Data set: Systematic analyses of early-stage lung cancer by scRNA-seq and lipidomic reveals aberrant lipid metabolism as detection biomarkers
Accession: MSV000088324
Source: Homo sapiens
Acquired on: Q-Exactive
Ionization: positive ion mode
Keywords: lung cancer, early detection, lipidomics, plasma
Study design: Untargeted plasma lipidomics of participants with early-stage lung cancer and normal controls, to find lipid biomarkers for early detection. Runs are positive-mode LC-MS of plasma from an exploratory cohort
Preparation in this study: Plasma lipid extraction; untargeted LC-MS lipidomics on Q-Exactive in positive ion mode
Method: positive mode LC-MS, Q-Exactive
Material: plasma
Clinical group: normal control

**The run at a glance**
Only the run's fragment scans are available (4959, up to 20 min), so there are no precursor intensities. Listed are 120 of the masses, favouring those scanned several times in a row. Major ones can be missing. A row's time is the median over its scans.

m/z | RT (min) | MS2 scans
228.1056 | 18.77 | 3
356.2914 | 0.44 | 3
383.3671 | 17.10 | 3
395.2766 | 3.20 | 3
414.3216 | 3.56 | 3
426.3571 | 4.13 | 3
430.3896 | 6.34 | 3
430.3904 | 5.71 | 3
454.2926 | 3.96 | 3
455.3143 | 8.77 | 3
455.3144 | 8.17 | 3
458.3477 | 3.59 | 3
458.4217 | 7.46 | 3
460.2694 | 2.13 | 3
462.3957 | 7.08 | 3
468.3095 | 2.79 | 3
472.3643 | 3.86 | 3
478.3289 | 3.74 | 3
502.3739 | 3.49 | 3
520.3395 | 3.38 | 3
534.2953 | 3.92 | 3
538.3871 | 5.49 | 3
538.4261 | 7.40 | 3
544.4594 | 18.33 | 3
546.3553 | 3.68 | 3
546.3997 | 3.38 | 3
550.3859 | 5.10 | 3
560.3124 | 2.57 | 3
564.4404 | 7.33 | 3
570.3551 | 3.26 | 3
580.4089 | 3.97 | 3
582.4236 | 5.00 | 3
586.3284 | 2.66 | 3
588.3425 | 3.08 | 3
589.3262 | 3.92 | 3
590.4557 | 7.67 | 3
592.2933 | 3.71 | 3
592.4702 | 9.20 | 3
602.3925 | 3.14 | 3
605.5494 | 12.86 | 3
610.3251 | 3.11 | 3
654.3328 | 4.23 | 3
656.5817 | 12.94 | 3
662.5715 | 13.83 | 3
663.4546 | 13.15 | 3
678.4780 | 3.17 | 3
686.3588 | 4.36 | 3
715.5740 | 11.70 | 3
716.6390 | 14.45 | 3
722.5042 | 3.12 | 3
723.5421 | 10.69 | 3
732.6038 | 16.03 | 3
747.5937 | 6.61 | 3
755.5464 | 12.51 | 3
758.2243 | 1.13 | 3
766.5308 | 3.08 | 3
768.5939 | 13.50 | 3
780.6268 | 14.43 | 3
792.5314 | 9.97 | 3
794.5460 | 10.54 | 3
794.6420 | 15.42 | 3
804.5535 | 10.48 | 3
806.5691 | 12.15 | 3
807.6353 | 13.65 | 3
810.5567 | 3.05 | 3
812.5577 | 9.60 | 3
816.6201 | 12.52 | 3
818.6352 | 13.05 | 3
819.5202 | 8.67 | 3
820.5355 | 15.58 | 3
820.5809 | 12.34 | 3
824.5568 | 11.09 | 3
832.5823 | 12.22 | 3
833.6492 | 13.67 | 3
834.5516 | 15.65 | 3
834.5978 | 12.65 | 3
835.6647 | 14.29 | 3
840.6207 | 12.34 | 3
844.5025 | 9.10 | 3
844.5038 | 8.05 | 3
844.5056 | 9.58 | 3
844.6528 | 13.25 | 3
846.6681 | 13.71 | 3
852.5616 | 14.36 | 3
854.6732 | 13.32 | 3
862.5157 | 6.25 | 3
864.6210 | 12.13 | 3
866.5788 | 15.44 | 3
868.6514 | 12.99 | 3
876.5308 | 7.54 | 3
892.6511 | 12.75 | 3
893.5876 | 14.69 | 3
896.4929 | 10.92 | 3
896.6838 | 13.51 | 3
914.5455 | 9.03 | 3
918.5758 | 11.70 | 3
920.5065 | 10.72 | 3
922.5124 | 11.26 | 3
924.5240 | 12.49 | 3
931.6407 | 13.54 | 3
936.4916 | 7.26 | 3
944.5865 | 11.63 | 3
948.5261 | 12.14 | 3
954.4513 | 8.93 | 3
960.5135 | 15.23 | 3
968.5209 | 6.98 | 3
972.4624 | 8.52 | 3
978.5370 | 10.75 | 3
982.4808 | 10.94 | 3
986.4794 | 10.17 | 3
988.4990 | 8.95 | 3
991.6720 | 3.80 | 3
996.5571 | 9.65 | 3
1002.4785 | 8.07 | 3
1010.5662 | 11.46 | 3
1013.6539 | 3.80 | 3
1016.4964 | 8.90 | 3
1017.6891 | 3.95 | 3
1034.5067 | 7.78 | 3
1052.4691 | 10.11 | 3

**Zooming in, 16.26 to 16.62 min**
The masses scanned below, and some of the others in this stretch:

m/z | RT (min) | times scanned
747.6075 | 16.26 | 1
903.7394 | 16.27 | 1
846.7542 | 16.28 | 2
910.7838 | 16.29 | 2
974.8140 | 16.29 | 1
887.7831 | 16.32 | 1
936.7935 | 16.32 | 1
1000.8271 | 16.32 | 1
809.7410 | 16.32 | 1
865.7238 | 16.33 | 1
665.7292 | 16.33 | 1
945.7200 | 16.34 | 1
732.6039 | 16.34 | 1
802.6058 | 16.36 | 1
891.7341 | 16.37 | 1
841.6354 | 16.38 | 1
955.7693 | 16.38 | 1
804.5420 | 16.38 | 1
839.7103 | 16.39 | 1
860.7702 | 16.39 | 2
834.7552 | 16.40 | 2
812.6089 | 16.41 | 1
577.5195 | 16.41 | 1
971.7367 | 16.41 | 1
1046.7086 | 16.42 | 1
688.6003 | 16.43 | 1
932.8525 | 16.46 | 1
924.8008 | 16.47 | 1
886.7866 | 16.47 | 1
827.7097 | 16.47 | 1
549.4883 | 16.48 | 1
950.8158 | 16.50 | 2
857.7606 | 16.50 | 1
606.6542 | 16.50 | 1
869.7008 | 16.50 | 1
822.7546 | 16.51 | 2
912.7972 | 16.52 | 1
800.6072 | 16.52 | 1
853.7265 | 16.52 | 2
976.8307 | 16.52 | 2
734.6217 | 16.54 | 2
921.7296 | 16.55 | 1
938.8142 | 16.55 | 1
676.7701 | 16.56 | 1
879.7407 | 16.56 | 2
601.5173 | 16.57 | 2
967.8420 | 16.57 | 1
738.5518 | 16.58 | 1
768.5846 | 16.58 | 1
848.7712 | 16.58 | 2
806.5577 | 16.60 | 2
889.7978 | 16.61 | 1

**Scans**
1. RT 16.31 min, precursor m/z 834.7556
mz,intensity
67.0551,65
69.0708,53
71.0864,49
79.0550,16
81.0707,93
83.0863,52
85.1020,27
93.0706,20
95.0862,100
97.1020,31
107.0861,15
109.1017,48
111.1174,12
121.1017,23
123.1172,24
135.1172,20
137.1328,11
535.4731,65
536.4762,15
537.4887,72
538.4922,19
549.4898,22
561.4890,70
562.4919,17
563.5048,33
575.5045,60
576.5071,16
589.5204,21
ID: Lipid: TG 49:2 (C52H96O6, [M+NH4]+).
Annotated peaks:
  589.5204 C38H69O4+
  575.5045 C37H67O4+
  563.5048 C36H67O4+
  561.4890 C36H65O4+
  549.4898 C35H65O4+
  537.4887 C34H65O4+
  535.4731 C34H63O4+
  137.1328 C10H17+
  135.1172 C10H15+
  123.1172 C9H15+
  121.1017 C9H13+
  111.1174 C8H15+
  109.1017 C8H13+
  107.0861 C8H11+
  97.1020 C7H13+
  95.0862 C7H11+
  93.0706 C7H9+
  85.1020 C6H13+
  83.0863 C6H11+
  81.0707 C6H9+
  79.0550 C6H7+
  71.0864 C5H11+
  69.0708 C5H9+
  67.0551 C5H7+

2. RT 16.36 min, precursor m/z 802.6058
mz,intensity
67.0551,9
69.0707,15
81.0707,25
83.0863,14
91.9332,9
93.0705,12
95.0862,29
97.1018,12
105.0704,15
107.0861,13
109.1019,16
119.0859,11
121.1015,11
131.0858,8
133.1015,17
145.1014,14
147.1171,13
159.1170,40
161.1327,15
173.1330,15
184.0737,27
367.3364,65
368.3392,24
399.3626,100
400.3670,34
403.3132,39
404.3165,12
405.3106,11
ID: By mass alone: 133.1015 C10H13+, 131.0858 C10H11+, 121.1015 C9H13+, 119.0859 C9H11+, 109.1019 C8H13+, 107.0861 C8H11+, 105.0704 C8H9+, 97.1018 C7H13+, 95.0862 C7H11+, 93.0705 C7H9+, 83.0863 C6H11+, 81.0707 C6H9+, 69.0707 C5H9+, 67.0551 C5H7+.

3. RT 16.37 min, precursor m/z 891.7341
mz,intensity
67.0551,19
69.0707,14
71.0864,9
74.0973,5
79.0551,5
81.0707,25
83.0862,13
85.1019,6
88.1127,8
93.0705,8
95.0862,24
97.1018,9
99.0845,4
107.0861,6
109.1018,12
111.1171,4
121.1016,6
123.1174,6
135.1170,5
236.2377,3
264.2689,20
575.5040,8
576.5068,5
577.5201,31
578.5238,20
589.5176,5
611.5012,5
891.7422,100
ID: Tentative composition C56H100NaO6+.
Annotated peaks:
  891.7422 C56H100NaO6+ (precursor)
  611.5012 C38H68NaO4+
  589.5176 C36H70NaO4+
  135.1170 C10H15+
  123.1174 C9H15+
  121.1016 C9H13+
  111.1171 C8H15+
  109.1018 C8H13+
  107.0861 C8H11+
  97.1018 C7H13+
  95.0862 C7H11+
  93.0705 C7H9+
  85.1019 C6H13+
  83.0862 C6H11+
  81.0707 C6H9+
  79.0551 C6H7+
  71.0864 C5H11+
  69.0707 C5H9+
  67.0551 C5H7+

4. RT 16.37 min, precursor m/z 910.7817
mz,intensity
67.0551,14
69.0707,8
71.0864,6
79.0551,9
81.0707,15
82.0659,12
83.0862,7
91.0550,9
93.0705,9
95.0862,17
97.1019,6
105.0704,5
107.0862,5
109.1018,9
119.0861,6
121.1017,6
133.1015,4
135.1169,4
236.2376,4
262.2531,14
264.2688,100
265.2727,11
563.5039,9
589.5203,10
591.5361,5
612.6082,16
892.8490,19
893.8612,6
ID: Tentative composition C58H104NO6+.
Annotated peaks:
  591.5361 C38H71O4+
  589.5203 C38H69O4+
  563.5039 C36H67O4+
  264.2688 C18H34N+
  262.2531 C18H32N+
  135.1169 C10H15+
  133.1015 C10H13+
  121.1017 C9H13+
  119.0861 C9H11+
  109.1018 C8H13+
  107.0862 C8H11+
  105.0704 C8H9+
  97.1019 C7H13+
  95.0862 C7H11+
  93.0705 C7H9+
  91.0550 C7H7+
  83.0862 C6H11+
  81.0707 C6H9+
  79.0551 C6H7+
  71.0864 C5H11+
  69.0707 C5H9+
  67.0551 C5H7+

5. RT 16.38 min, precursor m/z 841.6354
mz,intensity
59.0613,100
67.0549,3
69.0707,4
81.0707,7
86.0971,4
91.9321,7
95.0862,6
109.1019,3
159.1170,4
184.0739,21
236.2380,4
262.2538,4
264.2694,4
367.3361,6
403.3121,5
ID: By mass alone: 95.0862 C7H11+, 81.0707 C6H9+, 59.0613 C2H7N2+.

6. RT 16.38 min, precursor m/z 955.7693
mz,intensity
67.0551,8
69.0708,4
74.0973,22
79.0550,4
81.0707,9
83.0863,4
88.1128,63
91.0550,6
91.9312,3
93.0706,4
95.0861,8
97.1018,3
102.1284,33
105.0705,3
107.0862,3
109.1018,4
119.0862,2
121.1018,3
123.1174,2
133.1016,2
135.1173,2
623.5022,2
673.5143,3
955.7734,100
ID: Tentative composition C61H104NaO6+. Some main peaks are unassigned, so the spectrum may be mixed.

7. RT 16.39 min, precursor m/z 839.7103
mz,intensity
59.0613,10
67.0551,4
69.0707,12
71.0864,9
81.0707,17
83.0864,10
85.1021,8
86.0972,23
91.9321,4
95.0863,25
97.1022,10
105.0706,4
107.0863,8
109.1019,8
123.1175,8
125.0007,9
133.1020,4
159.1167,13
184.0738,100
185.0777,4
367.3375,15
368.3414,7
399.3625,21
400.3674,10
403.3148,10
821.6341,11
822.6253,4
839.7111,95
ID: Elutes with scan 1, and the two masses fit one molecule, C52H96O6, as [M+NH4]+ there and [M+Na]+ here. Without that clue: By mass alone: 123.1175 C9H15+, 109.1019 C8H13+, 107.0863 C8H11+, 97.1022 C7H13+, 95.0863 C7H11+, 86.0972 C5H12N+, 85.1021 C6H13+, 83.0864 C6H11+, 81.0707 C6H9+, 71.0864 C5H11+, 69.0707 C5H9+, 59.0613 C2H7N2+.

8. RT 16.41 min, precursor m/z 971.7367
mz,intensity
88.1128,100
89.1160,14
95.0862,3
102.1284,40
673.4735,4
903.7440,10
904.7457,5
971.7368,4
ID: By mass alone: 102.1284 C6H16N+, 88.1128 C5H14N+.

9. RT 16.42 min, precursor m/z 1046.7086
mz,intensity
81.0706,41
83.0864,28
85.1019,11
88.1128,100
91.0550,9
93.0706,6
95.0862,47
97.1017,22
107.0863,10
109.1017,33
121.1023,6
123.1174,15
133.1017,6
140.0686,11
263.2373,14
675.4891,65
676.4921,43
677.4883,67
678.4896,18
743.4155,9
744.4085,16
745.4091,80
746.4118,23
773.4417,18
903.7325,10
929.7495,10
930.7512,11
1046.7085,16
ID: By mass alone: 133.1017 C10H13+, 123.1174 C9H15+, 121.1023 C9H13+, 109.1017 C8H13+, 107.0863 C8H11+, 97.1017 C7H13+, 95.0862 C7H11+, 93.0706 C7H9+, 91.0550 C7H7+, 88.1128 C5H14N+, 85.1019 C6H13+, 83.0864 C6H11+, 81.0706 C6H9+.

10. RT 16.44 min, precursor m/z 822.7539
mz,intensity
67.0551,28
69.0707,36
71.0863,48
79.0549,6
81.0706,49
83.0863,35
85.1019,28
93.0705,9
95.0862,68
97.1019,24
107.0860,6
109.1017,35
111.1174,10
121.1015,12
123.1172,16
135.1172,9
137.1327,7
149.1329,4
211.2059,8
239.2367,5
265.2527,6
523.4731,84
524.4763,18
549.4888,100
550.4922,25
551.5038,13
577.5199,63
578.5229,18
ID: Lipid: TG 48:1 (C51H96O6, [M+NH4]+).
Annotated peaks:
  577.5199 C37H69O4+
  551.5038 C35H67O4+
  549.4888 C35H65O4+
  523.4731 C33H63O4+
  265.2527 C18H33O+
  239.2367 C16H31O+
  211.2059 C14H27O+
  149.1329 C11H17+
  137.1327 C10H17+
  135.1172 C10H15+
  123.1172 C9H15+
  121.1015 C9H13+
  111.1174 C8H15+
  109.1017 C8H13+
  107.0860 C8H11+
  97.1019 C7H13+
  95.0862 C7H11+
  93.0705 C7H9+
  85.1019 C6H13+
  83.0863 C6H11+
  81.0706 C6H9+
  79.0549 C6H7+
  71.0863 C5H11+
  69.0707 C5H9+
  67.0551 C5H7+

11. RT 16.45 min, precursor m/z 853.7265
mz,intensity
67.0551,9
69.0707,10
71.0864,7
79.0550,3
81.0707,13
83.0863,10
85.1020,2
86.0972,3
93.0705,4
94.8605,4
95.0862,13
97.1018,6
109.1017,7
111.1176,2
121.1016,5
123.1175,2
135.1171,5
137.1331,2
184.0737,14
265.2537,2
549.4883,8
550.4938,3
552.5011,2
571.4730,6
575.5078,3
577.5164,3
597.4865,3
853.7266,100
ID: By mass alone: 137.1331 C10H17+, 123.1175 C9H15+, 121.1016 C9H13+, 111.1176 C8H15+, 109.1017 C8H13+, 97.1018 C7H13+, 95.0862 C7H11+, 93.0705 C7H9+, 86.0972 C5H12N+, 85.1020 C6H13+, 83.0863 C6H11+, 81.0707 C6H9+, 79.0550 C6H7+, 71.0864 C5H11+, 69.0707 C5H9+, 67.0551 C5H7+.

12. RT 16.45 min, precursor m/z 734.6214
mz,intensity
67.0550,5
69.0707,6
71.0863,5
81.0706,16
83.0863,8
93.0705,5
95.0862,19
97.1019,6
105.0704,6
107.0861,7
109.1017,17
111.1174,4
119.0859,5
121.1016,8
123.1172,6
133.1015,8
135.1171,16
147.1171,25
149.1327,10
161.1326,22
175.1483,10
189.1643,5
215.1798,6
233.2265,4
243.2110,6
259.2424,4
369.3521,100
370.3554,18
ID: By mass alone: 135.1171 C10H15+, 133.1015 C10H13+, 123.1172 C9H15+, 121.1016 C9H13+, 119.0859 C9H11+, 109.1017 C8H13+, 107.0861 C8H11+, 105.0704 C8H9+, 97.1019 C7H13+, 95.0862 C7H11+, 93.0705 C7H9+, 83.0863 C6H11+, 81.0706 C6H9+, 71.0863 C5H11+, 69.0707 C5H9+.

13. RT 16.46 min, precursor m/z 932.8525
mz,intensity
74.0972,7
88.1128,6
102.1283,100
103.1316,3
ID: Tentative composition C59H112NO6+. The selected precursor is its M+2 isotope peak.

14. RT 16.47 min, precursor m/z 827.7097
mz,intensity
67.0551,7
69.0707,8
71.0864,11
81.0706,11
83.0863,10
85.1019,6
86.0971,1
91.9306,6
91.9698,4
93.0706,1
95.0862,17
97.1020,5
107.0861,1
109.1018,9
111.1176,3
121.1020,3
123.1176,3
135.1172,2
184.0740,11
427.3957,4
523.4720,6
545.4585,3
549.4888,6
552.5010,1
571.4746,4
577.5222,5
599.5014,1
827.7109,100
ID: Appears at about the same time as scan 10, and the two masses fit one molecule, C51H96O6, as [M+NH4]+ there and [M+Na]+ here. Going by this scan only: By mass alone: 135.1172 C10H15+, 123.1176 C9H15+, 121.1020 C9H13+, 111.1176 C8H15+, 109.1018 C8H13+, 107.0861 C8H11+, 97.1020 C7H13+, 95.0862 C7H11+, 93.0706 C7H9+, 86.0971 C5H12N+, 85.1019 C6H13+, 83.0863 C6H11+, 81.0706 C6H9+, 71.0864 C5H11+, 69.0707 C5H9+, 67.0551 C5H7+.

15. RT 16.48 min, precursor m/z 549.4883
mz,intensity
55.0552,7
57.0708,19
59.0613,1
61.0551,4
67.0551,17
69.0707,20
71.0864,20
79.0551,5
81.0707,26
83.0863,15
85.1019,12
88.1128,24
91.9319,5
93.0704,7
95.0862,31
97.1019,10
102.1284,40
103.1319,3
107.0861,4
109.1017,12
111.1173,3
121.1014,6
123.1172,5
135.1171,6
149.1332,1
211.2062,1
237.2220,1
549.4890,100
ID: The ion is C35H65O4+. Class: Glycerolipids.
Annotated peaks:
  549.4890 C35H65O4+ (precursor)
  135.1171 C10H15+
  123.1172 C9H15+
  121.1014 C9H13+
  111.1173 C8H15+
  109.1017 C8H13+
  107.0861 C8H11+
  97.1019 C7H13+
  95.0862 C7H11+
  93.0704 C7H9+
  85.1019 C6H13+
  83.0863 C6H11+
  81.0707 C6H9+
  79.0551 C6H7+
  71.0864 C5H11+
  69.0707 C5H9+
  67.0551 C5H7+
  57.0708 C4H9+
  55.0552 C4H7+

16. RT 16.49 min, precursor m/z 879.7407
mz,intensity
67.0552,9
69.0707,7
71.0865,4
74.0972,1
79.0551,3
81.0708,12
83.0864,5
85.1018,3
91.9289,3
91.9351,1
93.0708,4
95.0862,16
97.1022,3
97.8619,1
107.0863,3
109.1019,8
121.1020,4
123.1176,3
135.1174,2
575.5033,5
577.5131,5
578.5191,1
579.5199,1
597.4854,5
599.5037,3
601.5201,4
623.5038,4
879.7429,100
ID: Likely formula C55H100O6 ([M+Na]+, ion C55H100NaO6+). Class: Glycerolipids.
Annotated peaks:
  879.7429 C55H100NaO6+ (precursor)
  623.5038 C39H68NaO4+
  597.4854 C37H66NaO4+
  135.1174 C10H15+
  123.1176 C9H15+
  121.1020 C9H13+
  109.1019 C8H13+
  107.0863 C8H11+
  97.1022 C7H13+
  95.0862 C7H11+
  93.0708 C7H9+
  85.1018 C6H13+
  83.0864 C6H11+
  81.0708 C6H9+
  79.0551 C6H7+
  71.0865 C5H11+
  69.0707 C5H9+
  67.0552 C5H7+

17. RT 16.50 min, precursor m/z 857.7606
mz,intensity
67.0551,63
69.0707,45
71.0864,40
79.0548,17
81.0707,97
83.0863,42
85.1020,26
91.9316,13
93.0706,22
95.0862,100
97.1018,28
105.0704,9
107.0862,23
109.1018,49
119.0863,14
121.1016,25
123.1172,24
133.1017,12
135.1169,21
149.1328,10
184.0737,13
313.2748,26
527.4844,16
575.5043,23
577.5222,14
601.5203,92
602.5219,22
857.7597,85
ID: Elutes with scan 16, and together they fit one molecule, C55H100O6, as [M+Na]+ there and [M+H]+ here. That would make the ion C55H101O6+.
Annotated peaks:
  857.7597 C55H101O6+ (precursor)
  601.5203 C39H69O4+
  577.5222 C37H69O4+
  575.5043 C37H67O4+
  527.4844 C36H63O2+
  313.2748 C19H37O3+
  149.1328 C11H17+
  135.1169 C10H15+
  133.1017 C10H13+
  123.1172 C9H15+
  121.1016 C9H13+
  119.0863 C9H11+
  109.1018 C8H13+
  107.0862 C8H11+
  105.0704 C8H9+
  97.1018 C7H13+
  95.0862 C7H11+
  93.0706 C7H9+
  85.1020 C6H13+
  83.0863 C6H11+
  81.0707 C6H9+
  79.0548 C6H7+
  71.0864 C5H11+
  69.0707 C5H9+
  67.0551 C5H7+

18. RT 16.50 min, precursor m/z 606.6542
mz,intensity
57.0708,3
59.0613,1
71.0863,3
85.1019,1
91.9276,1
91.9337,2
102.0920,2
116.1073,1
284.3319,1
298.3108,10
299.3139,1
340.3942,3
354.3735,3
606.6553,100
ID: Likely formula C41H83NO ([M+H]+, ion C41H84NO+).
Ranked candidates for C41H83NO [M+H]+:
  CCCCCCCCCCCCCCCCCCCCCCN(C)C(=O)CCCCCCCCCCCCCCCCC (in silico) 0.19
  none of these 0.81
Annotated peaks:
  606.6553 C41H84NO+ (precursor)
  354.3735 C23H48NO+
  340.3942 C23H50N+
  298.3108 C19H40NO+
  284.3319 C19H42N+
  116.1073 C6H14NO+
  102.0920 C5H12NO+
  85.1019 C6H13+
  71.0863 C5H11+
  57.0708 C4H9+

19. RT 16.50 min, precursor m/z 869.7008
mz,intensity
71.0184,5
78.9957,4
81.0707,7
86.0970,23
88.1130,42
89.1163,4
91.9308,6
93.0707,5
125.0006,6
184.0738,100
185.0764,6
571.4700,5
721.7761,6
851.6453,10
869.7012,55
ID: By mass alone: 88.1130 C5H14N+, 86.0970 C5H12N+, 81.0707 C6H9+.

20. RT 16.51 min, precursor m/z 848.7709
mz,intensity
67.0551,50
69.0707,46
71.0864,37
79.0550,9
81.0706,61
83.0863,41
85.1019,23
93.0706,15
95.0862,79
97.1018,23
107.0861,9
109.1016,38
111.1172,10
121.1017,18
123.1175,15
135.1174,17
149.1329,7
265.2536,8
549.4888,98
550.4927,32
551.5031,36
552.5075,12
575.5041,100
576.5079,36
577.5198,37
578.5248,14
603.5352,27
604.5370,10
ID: triacylglycerol; TG 50:2; C53H98O6; [M+NH4]+.
Annotated peaks:
  603.5352 C39H71O4+
  577.5198 C37H69O4+
  575.5041 C37H67O4+
  551.5031 C35H67O4+
  549.4888 C35H65O4+
  265.2536 C18H33O+
  149.1329 C11H17+
  135.1174 C10H15+
  123.1175 C9H15+
  121.1017 C9H13+
  111.1172 C8H15+
  109.1016 C8H13+
  107.0861 C8H11+
  97.1018 C7H13+
  95.0862 C7H11+
  93.0706 C7H9+
  85.1019 C6H13+
  83.0863 C6H11+
  81.0706 C6H9+
  79.0550 C6H7+
  71.0864 C5H11+
  69.0707 C5H9+
  67.0551 C5H7+

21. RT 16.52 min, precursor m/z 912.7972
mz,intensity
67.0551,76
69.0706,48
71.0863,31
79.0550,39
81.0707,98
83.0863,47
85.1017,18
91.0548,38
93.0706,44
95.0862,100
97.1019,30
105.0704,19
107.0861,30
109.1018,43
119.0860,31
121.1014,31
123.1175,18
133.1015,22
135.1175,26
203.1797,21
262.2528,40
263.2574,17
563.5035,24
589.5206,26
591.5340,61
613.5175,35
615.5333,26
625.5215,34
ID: The ion is C58H106NO6+. Class: Glycerolipids. A better scan would help confirm this.
Annotated peaks:
  625.5215 C41H69O4+
  591.5340 C38H71O4+
  589.5206 C38H69O4+
  563.5035 C36H67O4+
  262.2528 C18H32N+
  203.1797 C15H23+
  135.1175 C10H15+
  133.1015 C10H13+
  123.1175 C9H15+
  121.1014 C9H13+
  119.0860 C9H11+
  109.1018 C8H13+
  107.0861 C8H11+
  105.0704 C8H9+
  97.1019 C7H13+
  95.0862 C7H11+
  93.0706 C7H9+
  91.0548 C7H7+
  85.1017 C6H13+
  83.0863 C6H11+
  81.0707 C6H9+
  79.0550 C6H7+
  71.0863 C5H11+
  69.0706 C5H9+
  67.0551 C5H7+

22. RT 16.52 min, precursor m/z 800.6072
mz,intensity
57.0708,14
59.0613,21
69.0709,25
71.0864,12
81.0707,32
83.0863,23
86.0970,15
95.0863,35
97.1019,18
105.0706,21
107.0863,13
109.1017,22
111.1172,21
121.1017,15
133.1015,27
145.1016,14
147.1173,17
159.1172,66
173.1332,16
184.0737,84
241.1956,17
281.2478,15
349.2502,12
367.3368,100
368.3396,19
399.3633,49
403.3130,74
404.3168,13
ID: By mass alone: 173.1332 C13H17+, 147.1173 C11H15+, 145.1016 C11H13+, 133.1015 C10H13+, 121.1017 C9H13+, 111.1172 C8H15+, 109.1017 C8H13+, 107.0863 C8H11+, 105.0706 C8H9+, 97.1019 C7H13+, 95.0863 C7H11+, 86.0970 C5H12N+, 83.0863 C6H11+, 81.0707 C6H9+, 71.0864 C5H11+, 69.0709 C5H9+, 59.0613 C2H7N2+, 57.0708 C4H9+.

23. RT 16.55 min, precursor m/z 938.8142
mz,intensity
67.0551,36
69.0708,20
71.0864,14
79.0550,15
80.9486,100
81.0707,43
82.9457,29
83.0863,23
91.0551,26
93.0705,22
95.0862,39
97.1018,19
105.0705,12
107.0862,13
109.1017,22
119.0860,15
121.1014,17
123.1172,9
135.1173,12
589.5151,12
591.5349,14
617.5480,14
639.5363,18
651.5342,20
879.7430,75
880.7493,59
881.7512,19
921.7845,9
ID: Tentative composition C60H108NO6+.
Annotated peaks:
  880.7493 C56H98NO6+ loss of C4H10
  879.7430 C57H99O6+ loss of C3H9N
  651.5342 C43H71O4+
  639.5363 C42H71O4+
  591.5349 C38H71O4+
  135.1173 C10H15+
  123.1172 C9H15+
  121.1014 C9H13+
  119.0860 C9H11+
  109.1017 C8H13+
  107.0862 C8H11+
  105.0705 C8H9+
  97.1018 C7H13+
  95.0862 C7H11+
  93.0705 C7H9+
  91.0551 C7H7+
  83.0863 C6H11+
  81.0707 C6H9+
  79.0550 C6H7+
  71.0864 C5H11+
  69.0708 C5H9+
  67.0551 C5H7+

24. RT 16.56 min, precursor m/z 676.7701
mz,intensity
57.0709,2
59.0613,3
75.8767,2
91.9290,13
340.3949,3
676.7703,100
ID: By mass alone: 59.0613 C2H7N2+, 57.0709 C4H9+.

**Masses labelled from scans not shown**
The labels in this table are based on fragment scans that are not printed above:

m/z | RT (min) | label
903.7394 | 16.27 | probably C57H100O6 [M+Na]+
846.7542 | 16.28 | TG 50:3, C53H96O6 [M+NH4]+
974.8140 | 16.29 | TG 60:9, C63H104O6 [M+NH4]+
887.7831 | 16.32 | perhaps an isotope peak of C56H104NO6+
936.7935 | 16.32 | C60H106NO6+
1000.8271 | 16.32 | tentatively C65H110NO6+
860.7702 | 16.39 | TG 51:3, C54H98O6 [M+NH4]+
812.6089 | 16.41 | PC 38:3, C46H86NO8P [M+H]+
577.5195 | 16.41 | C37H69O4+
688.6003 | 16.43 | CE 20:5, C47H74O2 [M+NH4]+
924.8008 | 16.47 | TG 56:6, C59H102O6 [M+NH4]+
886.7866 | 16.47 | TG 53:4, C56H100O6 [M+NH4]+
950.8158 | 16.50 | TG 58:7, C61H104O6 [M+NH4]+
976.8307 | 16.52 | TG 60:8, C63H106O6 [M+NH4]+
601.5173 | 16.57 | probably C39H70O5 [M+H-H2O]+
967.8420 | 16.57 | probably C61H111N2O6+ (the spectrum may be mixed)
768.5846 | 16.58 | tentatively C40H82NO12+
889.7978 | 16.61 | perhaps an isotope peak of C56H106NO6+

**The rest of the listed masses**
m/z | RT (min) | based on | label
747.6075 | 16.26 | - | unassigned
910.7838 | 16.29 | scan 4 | tentatively C58H104NO6+
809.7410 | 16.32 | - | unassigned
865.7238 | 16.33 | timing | probably [M+Na]+ of the molecule that gives 860.7702 (TG 51:3)
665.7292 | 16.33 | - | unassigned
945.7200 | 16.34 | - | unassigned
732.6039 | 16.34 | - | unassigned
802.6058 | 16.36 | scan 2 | unassigned
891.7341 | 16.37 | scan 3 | tentatively C56H100NaO6+
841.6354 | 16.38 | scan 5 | unassigned
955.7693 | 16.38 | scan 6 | tentatively C61H104NaO6+ (the spectrum may be mixed)
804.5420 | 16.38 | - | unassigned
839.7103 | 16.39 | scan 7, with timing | probably [M+Na]+ of the molecule that gives 834.7552 (TG 49:2)
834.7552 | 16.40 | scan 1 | TG 49:2, C52H96O6 [M+NH4]+
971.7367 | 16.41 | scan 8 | unassigned
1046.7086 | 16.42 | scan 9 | unassigned
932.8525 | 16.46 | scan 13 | perhaps an isotope peak of C59H112NO6+
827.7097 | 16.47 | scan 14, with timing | probably [M+Na]+ of the molecule that gives 822.7546 (TG 48:1)
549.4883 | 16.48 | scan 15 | C35H65O4+
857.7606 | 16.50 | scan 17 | probably C55H100O6 [M+H]+
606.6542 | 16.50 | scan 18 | probably C41H83NO [M+H]+
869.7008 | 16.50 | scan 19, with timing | probably [M+K]+ of the molecule that gives 848.7712 (TG 50:2)
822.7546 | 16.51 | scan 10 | TG 48:1, C51H96O6 [M+NH4]+
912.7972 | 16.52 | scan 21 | probably C58H106NO6+
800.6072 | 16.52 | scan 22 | unassigned
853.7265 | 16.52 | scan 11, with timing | probably [M+Na]+ of the molecule that gives 848.7712 (TG 50:2)
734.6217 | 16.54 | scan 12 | unassigned
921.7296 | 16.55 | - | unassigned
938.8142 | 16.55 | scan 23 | tentatively C60H108NO6+
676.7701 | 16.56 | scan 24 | unassigned
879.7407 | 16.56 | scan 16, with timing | probably [M+Na]+ of the molecule that gives 857.7606 (C55H100O6)
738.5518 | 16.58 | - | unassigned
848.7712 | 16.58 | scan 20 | TG 50:2, C53H98O6 [M+NH4]+
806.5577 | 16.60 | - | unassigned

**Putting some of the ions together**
- At 16.39 min, 2 masses probably come from one molecule, TG 51:3 (C54H98O6): 860.7702 [M+NH4]+ and 865.7238 [M+Na]+.
- At 16.40 min, 2 masses probably come from one molecule, TG 49:2 (C52H96O6): 834.7552 [M+NH4]+ and 839.7103 [M+Na]+.
- At 16.50 min, 2 masses probably come from one molecule, C55H100O6: 857.7606 [M+H]+ and 879.7407 [M+Na]+.
- At 16.51 min, 2 masses probably come from one molecule, TG 48:1 (C51H96O6): 822.7546 [M+NH4]+ and 827.7097 [M+Na]+.
- At 16.58 min, 3 masses probably come from one molecule, TG 50:2 (C53H98O6): 848.7712 [M+NH4]+, 853.7265 [M+Na]+ and 869.7008 [M+K]+.